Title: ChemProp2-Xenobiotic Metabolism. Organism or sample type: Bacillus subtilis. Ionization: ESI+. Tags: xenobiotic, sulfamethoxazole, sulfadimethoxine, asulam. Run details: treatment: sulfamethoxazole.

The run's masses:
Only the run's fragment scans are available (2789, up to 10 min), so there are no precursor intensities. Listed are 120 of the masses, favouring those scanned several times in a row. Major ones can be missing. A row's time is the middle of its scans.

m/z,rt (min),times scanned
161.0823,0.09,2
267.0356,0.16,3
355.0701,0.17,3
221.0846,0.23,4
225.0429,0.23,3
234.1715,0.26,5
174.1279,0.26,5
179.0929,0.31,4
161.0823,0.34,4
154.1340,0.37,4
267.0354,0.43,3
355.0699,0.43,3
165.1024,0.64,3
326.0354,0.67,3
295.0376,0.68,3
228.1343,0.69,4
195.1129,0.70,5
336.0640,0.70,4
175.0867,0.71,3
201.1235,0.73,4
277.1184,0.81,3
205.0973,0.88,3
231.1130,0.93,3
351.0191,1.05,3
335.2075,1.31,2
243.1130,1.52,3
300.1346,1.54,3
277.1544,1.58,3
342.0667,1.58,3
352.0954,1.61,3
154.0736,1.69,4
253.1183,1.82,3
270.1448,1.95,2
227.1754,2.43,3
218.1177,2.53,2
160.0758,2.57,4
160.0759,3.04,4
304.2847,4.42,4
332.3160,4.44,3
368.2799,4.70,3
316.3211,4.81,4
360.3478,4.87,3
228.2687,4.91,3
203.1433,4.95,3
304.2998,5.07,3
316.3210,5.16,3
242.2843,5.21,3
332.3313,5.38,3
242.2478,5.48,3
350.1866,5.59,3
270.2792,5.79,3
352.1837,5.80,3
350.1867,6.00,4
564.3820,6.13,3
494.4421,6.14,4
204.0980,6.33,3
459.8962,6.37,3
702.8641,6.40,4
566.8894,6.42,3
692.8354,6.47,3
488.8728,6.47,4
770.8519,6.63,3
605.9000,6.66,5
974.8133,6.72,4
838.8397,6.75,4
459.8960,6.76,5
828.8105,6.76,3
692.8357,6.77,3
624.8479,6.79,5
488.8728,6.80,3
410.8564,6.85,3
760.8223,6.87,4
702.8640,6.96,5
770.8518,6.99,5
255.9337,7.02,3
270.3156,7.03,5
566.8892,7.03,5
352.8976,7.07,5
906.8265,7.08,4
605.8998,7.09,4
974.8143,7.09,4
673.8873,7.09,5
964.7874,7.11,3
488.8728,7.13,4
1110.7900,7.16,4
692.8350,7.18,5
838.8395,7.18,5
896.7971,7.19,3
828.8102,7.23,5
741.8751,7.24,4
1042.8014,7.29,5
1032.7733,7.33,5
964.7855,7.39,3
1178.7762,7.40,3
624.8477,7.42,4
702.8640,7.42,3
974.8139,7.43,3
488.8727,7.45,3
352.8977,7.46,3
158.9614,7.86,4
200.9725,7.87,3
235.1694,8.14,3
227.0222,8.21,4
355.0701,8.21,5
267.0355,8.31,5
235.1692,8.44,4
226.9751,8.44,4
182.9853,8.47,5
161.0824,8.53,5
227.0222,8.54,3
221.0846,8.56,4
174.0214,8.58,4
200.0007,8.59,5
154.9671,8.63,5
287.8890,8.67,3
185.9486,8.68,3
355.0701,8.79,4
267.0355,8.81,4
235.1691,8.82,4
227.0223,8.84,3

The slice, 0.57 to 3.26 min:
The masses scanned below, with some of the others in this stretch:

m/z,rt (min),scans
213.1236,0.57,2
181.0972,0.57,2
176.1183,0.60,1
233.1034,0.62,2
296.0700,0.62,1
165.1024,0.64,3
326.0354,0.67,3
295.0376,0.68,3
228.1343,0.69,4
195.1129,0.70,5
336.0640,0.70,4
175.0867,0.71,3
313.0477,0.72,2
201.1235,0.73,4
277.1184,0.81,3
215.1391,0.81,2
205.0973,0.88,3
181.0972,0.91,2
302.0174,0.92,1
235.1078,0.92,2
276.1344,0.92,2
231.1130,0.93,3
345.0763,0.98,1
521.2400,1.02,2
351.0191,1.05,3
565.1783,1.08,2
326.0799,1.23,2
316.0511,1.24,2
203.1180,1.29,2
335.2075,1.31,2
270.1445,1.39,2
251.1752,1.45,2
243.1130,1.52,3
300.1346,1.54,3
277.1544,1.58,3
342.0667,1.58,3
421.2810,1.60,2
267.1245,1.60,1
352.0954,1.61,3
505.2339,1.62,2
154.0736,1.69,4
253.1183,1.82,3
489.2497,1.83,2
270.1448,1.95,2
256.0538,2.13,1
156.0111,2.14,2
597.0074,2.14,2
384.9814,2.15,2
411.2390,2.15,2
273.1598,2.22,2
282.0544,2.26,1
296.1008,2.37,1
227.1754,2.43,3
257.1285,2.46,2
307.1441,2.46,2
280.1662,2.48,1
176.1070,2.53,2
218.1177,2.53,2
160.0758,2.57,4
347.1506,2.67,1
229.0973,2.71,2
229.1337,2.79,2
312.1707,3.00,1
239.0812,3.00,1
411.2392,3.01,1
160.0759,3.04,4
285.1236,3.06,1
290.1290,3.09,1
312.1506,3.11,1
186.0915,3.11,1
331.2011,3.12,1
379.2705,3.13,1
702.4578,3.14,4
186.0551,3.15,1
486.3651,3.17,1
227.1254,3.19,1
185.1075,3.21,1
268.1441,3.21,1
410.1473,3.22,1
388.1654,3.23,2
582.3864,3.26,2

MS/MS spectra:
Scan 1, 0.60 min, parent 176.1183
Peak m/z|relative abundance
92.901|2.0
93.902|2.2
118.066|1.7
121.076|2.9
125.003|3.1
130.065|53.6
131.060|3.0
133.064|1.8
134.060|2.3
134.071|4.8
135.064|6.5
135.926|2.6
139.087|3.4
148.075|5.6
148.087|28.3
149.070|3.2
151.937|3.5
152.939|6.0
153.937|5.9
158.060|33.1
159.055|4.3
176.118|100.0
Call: Ion C10H14N3+, likely [M+H]+ of C10H13N3; structure open. Estimated probability 0.84.
Peak assignments: 121.076: C7H9N2+ loss of C3H5N | 130.065: C9H8N+ loss of CH6N2 | 131.060: C8H7N2+ loss of C2H7N | 134.071: C7H8N3+ loss of C3H6 | 148.087: C8H10N3+ loss of C2H4 | 176.118: C10H14N3+ (precursor)
Possible structures for C10H13N3 [M+H]+ (probability): N'-(1H-indol-3-ylmethyl)methanediamine, NCNCc1c[nH]c2ccccc12 31% | not listed 69%

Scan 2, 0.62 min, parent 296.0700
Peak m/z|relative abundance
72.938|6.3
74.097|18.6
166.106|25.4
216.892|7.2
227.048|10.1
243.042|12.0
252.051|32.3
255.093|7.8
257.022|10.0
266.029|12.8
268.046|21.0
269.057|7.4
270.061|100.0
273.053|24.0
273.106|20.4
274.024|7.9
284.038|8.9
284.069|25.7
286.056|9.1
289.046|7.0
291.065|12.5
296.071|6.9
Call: Low-mass fragments fit 74.097 C4H12N+.

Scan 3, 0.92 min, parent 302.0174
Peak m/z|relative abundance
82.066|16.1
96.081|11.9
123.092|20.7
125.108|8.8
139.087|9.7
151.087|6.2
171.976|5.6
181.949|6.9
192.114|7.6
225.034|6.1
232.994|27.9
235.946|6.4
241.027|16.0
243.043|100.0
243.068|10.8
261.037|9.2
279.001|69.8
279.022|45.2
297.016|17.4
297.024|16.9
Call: Low-mass fragments fit 96.081 C6H10N+.

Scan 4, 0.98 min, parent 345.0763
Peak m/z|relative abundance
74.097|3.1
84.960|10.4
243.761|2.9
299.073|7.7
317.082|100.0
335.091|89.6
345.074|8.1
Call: Ion formula probably C21H13O5+. Estimated probability 0.72.
Peak assignments: 317.082: C20H13O4+ loss of CO | 345.074: C21H13O5+ (precursor)

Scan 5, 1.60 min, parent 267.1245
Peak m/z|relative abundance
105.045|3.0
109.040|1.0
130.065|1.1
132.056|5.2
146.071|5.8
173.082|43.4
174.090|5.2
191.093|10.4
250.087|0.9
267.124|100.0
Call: Ion C15H15N4O+, likely [M+H]+ of C15H14N4O; structure open. Estimated probability 0.89.
Peak assignments: 105.045: C6H5N2+ | 132.056: C7H6N3+ | 146.071: C8H8N3+ | 173.082: C9H9N4+ loss of C6H6O | 174.090: C9H10N4+• | 191.093: C9H11N4O+ loss of C6H4 | 267.124: C15H15N4O+ (precursor)

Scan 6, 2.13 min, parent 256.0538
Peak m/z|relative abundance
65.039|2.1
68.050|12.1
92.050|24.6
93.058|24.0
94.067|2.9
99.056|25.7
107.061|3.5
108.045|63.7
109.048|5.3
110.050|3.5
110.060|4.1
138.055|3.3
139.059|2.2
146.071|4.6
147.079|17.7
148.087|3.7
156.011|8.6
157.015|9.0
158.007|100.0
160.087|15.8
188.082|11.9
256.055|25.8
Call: Level 4: C13H9N3OS | [M+H]+.
Peak assignments: 92.050: C6H6N+ | 108.045: C6H6NO+ | 256.055: C13H10N3OS+ (precursor)

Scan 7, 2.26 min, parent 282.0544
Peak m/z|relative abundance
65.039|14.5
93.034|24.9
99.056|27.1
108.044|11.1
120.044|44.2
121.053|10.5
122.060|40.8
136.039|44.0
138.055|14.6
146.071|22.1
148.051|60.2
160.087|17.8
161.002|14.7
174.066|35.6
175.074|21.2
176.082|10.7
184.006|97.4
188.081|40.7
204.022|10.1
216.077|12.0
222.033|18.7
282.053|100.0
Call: C11H12N3O4S+ fits the precursor's mass; [M+H]+ of C11H11N3O4S. Structure not assigned.
Peak assignments: 65.039: C5H5+ | 93.034: C6H5O+ | 99.056: C4H7N2O+ | 108.044: C6H6NO+ | 120.044: C7H6NO+ | 121.053: C7H7NO+• | 122.060: C7H8NO+ | 136.039: C7H6NO2+ | 138.055: C7H8NO2+ | 146.071: C8H8N3+ | 148.051: C7H6N3O+ | 160.087: C9H10N3+ | 161.002: C4H5N2O3S+ | 174.066: C9H8N3O+ | 175.074: C9H9N3O+• | 176.082: C9H10N3O+ | 184.006: C7H6NO3S+ loss of C4H6N2O | 188.081: C10H10N3O+ loss of CH2O3S | 204.022: C9H6N3OS+ loss of C2H6O3 | 216.077: C11H10N3O2+ loss of H2O2S | 222.033: C9H8N3O2S+ loss of C2H4O2 | 282.053: C11H12N3O4S+ (precursor)

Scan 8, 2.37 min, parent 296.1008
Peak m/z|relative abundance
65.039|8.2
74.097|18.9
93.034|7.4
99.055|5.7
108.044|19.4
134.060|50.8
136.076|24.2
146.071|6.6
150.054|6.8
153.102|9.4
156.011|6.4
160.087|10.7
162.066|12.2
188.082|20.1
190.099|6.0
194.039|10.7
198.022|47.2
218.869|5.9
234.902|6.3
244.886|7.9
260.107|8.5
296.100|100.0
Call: Composition C14H15N3NaO3+; not identified further. This ion alone may not settle the call. Estimated probability 0.97.
Peak assignments: 65.039: C5H5+ | 93.034: C6H5O+ | 99.055: C4H7N2O+ | 108.044: C6H6NO+ | 134.060: C8H8NO+ | 136.076: C8H10NO+ | 146.071: C8H8N3+ | 153.102: C8H13N2O+ | 160.087: C9H10N3+ | 188.082: C10H10N3O+ | 190.099: C10H12N3O+ | 296.100: C14H15N3NaO3+ (precursor)

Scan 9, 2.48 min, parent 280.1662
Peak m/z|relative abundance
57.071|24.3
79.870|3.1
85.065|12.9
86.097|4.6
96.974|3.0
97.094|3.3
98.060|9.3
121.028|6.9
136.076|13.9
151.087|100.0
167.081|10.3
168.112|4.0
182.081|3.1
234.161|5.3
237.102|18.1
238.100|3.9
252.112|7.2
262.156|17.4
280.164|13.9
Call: Composition C14H22N3O3+; not identified further. Estimated probability 0.99.
Peak assignments: 57.071: C4H9+ | 85.065: C5H9O+ | 86.097: C5H12N+ | 98.060: C5H8NO+ | 121.028: C7H5O2+ | 136.076: C8H10NO+ | 151.087: C8H11N2O+ | 167.081: C8H11N2O2+ | 234.161: C13H20N3O+ loss of CH2O2 | 262.156: C14H20N3O2+ loss of H2O | 280.164: C14H22N3O3+ (precursor)

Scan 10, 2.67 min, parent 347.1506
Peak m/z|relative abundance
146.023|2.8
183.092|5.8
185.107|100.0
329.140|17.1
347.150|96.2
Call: Ion formula probably C20H19N4O2+. Estimated probability 0.78.
Peak assignments: 183.092: C12H11N2+ | 185.107: C12H13N2+ | 329.140: C20H17N4O+ loss of H2O | 347.150: C20H19N4O2+ (precursor)

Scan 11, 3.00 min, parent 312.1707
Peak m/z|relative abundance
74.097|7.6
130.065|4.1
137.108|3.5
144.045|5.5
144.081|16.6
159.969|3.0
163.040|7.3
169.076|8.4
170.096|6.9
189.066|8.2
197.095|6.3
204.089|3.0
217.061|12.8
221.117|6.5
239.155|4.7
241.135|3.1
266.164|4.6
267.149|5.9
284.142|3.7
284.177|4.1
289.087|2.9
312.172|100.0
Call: Composition C18H22N3O2+; not identified further. This scan alone may not settle the call. Estimated probability 0.96.
Peak assignments: 74.097: C4H12N+ | 130.065: C9H8N+ | 137.108: C8H13N2+ | 144.045: C9H6NO+ | 144.081: C10H10N+ | 169.076: C11H9N2+ | 170.096: C12H12N+ | 189.066: C10H9N2O2+ | 197.095: C12H11N3+• | 204.089: C11H12N2O2+• | 221.117: C11H15N3O2+• | 239.155: C16H19N2+ loss of C2H3NO2 | 267.149: C17H19N2O+ loss of CH3NO | 284.177: C17H22N3O+ loss of CO | 312.172: C18H22N3O2+ (precursor)

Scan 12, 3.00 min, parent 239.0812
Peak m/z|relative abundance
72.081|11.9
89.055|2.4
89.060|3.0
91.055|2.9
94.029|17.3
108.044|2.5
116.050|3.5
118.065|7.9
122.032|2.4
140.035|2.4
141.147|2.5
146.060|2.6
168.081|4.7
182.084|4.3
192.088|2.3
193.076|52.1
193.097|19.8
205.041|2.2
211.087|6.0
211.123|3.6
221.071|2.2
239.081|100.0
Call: Ion formula probably C14H11N2O2+. Estimated probability 0.86.
Peak assignments: 91.055: C7H7+ | 94.029: C5H4NO+ | 108.044: C6H6NO+ | 116.050: C8H6N+ | 118.065: C8H8N+ | 146.060: C9H8NO+ loss of C5H3NO | 168.081: C12H10N+ loss of C2HNO2 | 193.076: C13H9N2+ loss of CH2O2 | 211.087: C13H11N2O+ loss of CO | 221.071: C14H9N2O+ loss of H2O | 239.081: C14H11N2O2+ (precursor)

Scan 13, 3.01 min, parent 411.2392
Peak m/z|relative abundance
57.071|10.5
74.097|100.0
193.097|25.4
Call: Ion formula probably C23H31N4O3+. This ion alone may not settle the call. Estimated probability 0.56.
Peak assignments: 57.071: C4H9+ | 74.097: C4H12N+ | 193.097: C10H13N2O2+

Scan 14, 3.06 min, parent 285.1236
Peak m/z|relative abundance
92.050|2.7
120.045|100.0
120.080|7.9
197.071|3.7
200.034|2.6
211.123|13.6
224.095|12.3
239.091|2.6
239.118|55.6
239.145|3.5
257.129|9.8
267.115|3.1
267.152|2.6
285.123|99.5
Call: Ion C16H17N2O3+, likely [M+H]+ of C16H16N2O3; structure open. Estimated probability 0.99. Class: Carboxylic acids and derivatives.
Peak assignments: 120.045: C7H6NO+ | 120.080: C8H10N+ | 211.123: C14H15N2+ loss of C2H2O3 | 224.095: C14H12N2O+• | 239.118: C15H15N2O+ loss of CH2O2 | 257.129: C15H17N2O2+ loss of CO | 285.123: C16H17N2O3+ (precursor)
Possible structures for C16H16N2O3 [M+H]+ (probability): Cc1ncccc1C(=O)NC(Cc1ccccc1)C(=O)O 13% | 2-[(4-aminobenzoyl)amino]-3-phenylpropanoic acid, Nc1ccc(C(=O)NC(Cc2ccccc2)C(=O)O)cc1 11% | not listed 76%

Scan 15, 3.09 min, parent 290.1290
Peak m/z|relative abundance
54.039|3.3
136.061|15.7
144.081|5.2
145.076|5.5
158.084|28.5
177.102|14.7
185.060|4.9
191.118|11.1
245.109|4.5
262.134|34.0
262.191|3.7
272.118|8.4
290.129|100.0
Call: Ion formula probably C18H16N3O+. Estimated probability 0.75.
Peak assignments: 144.081: C10H10N+ | 145.076: C9H9N2+ | 158.084: C10H10N2+• | 262.134: C17H16N3+ loss of CO | 272.118: C18H14N3+ loss of H2O | 290.129: C18H16N3O+ (precursor)

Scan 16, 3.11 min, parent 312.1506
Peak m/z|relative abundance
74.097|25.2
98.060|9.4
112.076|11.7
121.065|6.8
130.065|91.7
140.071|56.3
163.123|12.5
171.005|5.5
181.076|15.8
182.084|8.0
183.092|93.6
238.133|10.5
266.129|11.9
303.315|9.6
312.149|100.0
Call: Low-mass fragments fit 130.065 C9H8N+, 112.076 C6H10NO+, 98.060 C5H8NO+, 74.097 C4H12N+.

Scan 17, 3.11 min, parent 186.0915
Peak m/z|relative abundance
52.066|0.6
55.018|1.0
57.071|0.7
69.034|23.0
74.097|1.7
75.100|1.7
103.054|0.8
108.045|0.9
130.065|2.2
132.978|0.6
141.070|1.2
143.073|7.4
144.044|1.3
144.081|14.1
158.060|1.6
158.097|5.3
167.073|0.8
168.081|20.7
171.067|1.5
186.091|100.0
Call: Ion C12H12NO+, likely [M+H]+ of C12H11NO; structure open. Estimated probability 0.86.
Peak assignments: 55.018: C3H3O+ | 69.034: C4H5O+ | 130.065: C9H8N+ loss of C3H4O | 141.070: C11H9+ loss of CH3NO | 143.073: C10H9N+• | 144.044: C9H6NO+ loss of C3H6 | 144.081: C10H10N+ loss of C2H2O | 158.060: C10H8NO+ loss of C2H4 | 158.097: C11H12N+ loss of CO | 168.081: C12H10N+ loss of H2O | 186.091: C12H12NO+ (precursor)
Possible structures for C12H11NO [M+H]+ (probability): N-(2-ethynylphenyl)but-2-enamide, C#Cc1ccccc1NC(=O)C=CC 5% | 1-(1H-indol-3-yl)but-2-en-1-one, CC=CC(=O)c1c[nH]c2ccccc12 5% | not listed 90%

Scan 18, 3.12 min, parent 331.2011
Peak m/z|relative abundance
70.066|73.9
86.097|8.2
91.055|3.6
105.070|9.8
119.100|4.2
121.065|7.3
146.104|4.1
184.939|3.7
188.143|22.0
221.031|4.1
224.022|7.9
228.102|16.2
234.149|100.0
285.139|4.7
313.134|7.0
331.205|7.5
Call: Low-mass fragments fit 121.065 C8H9O+, 105.070 C8H9+, 86.097 C5H12N+.

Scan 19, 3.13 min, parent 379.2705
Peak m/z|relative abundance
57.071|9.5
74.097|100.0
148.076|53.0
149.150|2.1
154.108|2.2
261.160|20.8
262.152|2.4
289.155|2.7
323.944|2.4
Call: Formula candidates: C20H35N4O3+, score 0.65. Top candidate: [M+H]+ of C20H34N4O3. Under C20H35N4O3+: assigned ions: 261.160 C15H21N2O2+, 148.076 C9H10NO+, 74.097 C4H12N+, 57.071 C4H9+.

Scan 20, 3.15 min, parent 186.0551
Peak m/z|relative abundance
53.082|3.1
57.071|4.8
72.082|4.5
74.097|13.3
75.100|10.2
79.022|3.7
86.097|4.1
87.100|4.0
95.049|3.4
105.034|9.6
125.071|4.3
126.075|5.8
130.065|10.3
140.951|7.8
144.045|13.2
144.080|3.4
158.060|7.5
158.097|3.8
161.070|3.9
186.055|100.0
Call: Ion formula probably C11H8NO2+.

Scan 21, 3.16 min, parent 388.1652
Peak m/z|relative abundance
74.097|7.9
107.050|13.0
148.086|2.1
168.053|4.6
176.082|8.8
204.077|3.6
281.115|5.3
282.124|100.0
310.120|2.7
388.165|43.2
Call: Ion formula probably C23H22N3O3+. Estimated probability 0.83.
Peak assignments: 74.097: C4H12N+ | 107.050: C7H7O+ | 176.082: C9H10N3O+ | 282.124: C16H16N3O2+ | 388.165: C23H22N3O3+ (precursor)

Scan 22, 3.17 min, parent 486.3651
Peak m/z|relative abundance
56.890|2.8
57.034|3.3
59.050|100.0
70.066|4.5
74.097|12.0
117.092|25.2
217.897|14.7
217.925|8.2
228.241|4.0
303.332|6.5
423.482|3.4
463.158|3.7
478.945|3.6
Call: Ion formula probably C23H52NO9+. Estimated probability 0.57.
Peak assignments: 59.050: C3H7O+ | 117.092: C6H13O2+
Possible structures for C23H48O9 [M+NH4]+ (probability): CC(CO)OCC(C)OCC(C)OCC(C)OCC(C)OCC(C)OCC(C)OCCO (in silico) 11% | CC(O)COC(C)COC(C)COC(C)COC(C)COC(C)COC(C)COCCO (in silico) 3% | not listed 86%

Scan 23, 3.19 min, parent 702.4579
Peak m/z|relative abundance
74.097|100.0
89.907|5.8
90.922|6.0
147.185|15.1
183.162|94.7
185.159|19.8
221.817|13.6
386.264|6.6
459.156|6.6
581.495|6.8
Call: Low-mass fragments fit 74.097 C4H12N+. Formula candidates: C40H64NO9+, score 0.37.

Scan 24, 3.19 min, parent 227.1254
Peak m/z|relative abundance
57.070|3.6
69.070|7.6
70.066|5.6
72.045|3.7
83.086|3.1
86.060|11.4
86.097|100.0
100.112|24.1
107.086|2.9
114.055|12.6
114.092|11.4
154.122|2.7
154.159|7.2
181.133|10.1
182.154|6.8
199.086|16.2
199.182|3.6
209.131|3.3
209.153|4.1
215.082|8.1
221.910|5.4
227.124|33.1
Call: Low-mass fragments fit 86.097 C5H12N+, 69.070 C5H9+.

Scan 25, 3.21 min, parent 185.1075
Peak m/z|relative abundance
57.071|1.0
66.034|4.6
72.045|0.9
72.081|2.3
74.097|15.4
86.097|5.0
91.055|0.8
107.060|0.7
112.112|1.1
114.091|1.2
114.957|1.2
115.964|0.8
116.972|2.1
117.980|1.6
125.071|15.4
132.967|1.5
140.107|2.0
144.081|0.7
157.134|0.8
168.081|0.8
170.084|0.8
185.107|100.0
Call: Ion C12H13N2+, likely [M+H]+ of C12H12N2; structure open.

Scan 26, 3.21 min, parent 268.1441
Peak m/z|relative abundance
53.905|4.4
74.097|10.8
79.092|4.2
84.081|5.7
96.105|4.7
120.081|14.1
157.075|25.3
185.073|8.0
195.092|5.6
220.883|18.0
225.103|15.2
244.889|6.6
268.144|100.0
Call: Ion formula probably C16H18N3O+. This scan alone may not settle the call. Estimated probability 0.80.
Peak assignments: 74.097: C4H12N+ | 84.081: C5H10N+ | 120.081: C8H10N+ | 157.075: C10H9N2+ | 195.092: C13H11N2+ loss of C3H7NO | 225.103: C14H13N2O+ loss of C2H5N | 268.144: C16H18N3O+ (precursor)
Possible structures for C16H17N3O [M+H]+ (probability): N-cyclopentyl-6-pyridin-2-ylpyridine-3-carboxamide, O=C(NC1CCCC1)c1ccc(-c2ccccn2)nc1 19% | not listed 81%

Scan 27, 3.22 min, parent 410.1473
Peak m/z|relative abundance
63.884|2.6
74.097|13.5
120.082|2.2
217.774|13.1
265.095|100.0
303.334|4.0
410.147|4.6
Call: Ion formula probably C23H21N3NaO3+. This ion alone may not settle the call. Estimated probability 0.82.
Peak assignments: 74.097: C4H12N+ | 265.095: C14H14N2NaO2+ | 410.147: C23H21N3NaO3+ (precursor)

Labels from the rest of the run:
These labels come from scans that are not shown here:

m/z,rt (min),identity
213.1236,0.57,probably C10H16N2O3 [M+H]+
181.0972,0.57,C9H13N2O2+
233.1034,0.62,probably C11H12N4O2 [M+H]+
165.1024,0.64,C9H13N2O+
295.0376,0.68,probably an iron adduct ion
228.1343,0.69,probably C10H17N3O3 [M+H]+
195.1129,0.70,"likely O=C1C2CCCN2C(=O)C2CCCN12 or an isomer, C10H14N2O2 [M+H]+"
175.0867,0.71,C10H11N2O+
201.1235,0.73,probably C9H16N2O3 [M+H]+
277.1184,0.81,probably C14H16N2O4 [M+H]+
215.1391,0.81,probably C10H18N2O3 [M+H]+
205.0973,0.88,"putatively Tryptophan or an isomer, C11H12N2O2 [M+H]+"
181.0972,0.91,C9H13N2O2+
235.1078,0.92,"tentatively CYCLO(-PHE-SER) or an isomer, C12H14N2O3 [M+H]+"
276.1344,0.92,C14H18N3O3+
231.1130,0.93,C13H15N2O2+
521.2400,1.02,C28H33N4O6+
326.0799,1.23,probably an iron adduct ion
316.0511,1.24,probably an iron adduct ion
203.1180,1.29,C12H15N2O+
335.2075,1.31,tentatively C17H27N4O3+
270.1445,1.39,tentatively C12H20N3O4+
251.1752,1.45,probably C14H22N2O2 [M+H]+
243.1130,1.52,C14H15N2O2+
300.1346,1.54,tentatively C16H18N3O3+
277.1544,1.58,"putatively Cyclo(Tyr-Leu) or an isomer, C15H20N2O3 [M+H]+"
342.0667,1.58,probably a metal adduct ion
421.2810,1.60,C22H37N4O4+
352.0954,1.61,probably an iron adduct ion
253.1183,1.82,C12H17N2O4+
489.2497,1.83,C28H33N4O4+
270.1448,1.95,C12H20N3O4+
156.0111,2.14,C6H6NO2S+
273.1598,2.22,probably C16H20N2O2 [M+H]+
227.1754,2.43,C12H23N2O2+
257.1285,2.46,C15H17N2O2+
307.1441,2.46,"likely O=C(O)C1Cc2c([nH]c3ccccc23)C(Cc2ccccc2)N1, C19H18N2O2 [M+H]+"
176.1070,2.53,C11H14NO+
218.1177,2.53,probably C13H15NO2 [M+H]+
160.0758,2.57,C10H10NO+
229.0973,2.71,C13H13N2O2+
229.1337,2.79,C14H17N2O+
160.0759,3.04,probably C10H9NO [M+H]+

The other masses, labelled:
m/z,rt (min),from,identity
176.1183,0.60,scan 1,probably C10H13N3 [M+H]+
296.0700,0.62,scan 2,unknown
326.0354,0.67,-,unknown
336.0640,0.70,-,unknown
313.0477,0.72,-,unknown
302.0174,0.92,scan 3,unknown
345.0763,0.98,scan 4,tentatively C21H13O5+
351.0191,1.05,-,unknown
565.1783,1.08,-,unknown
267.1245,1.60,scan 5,probably C15H14N4O [M+H]+
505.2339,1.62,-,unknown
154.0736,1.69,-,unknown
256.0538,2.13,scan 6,probably C13H9N3OS [M+H]+
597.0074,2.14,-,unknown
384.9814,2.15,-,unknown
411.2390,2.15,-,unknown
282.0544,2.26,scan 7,probably C11H11N3O4S [M+H]+
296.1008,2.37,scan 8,probably C14H15N3NaO3+
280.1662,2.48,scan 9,C14H22N3O3+
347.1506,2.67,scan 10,tentatively C20H19N4O2+
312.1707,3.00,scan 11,probably C18H22N3O2+
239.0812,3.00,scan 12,tentatively C14H11N2O2+
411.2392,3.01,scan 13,tentatively C23H31N4O3+
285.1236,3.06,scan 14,probably C16H16N2O3 [M+H]+
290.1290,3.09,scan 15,tentatively C18H16N3O+
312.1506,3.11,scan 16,unknown
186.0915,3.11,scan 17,probably C12H11NO [M+H]+
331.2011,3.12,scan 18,unknown
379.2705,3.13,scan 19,unknown
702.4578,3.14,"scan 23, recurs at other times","unknown (perhaps background, or a peak's tail)"
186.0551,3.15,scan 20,tentatively C11H8NO2+
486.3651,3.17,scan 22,tentatively C23H52NO9+
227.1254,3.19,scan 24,unknown
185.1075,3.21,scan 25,probably C12H12N2 [M+H]+
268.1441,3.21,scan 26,tentatively C16H18N3O+
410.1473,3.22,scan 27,tentatively C23H21N3NaO3+
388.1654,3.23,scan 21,tentatively C23H22N3O3+
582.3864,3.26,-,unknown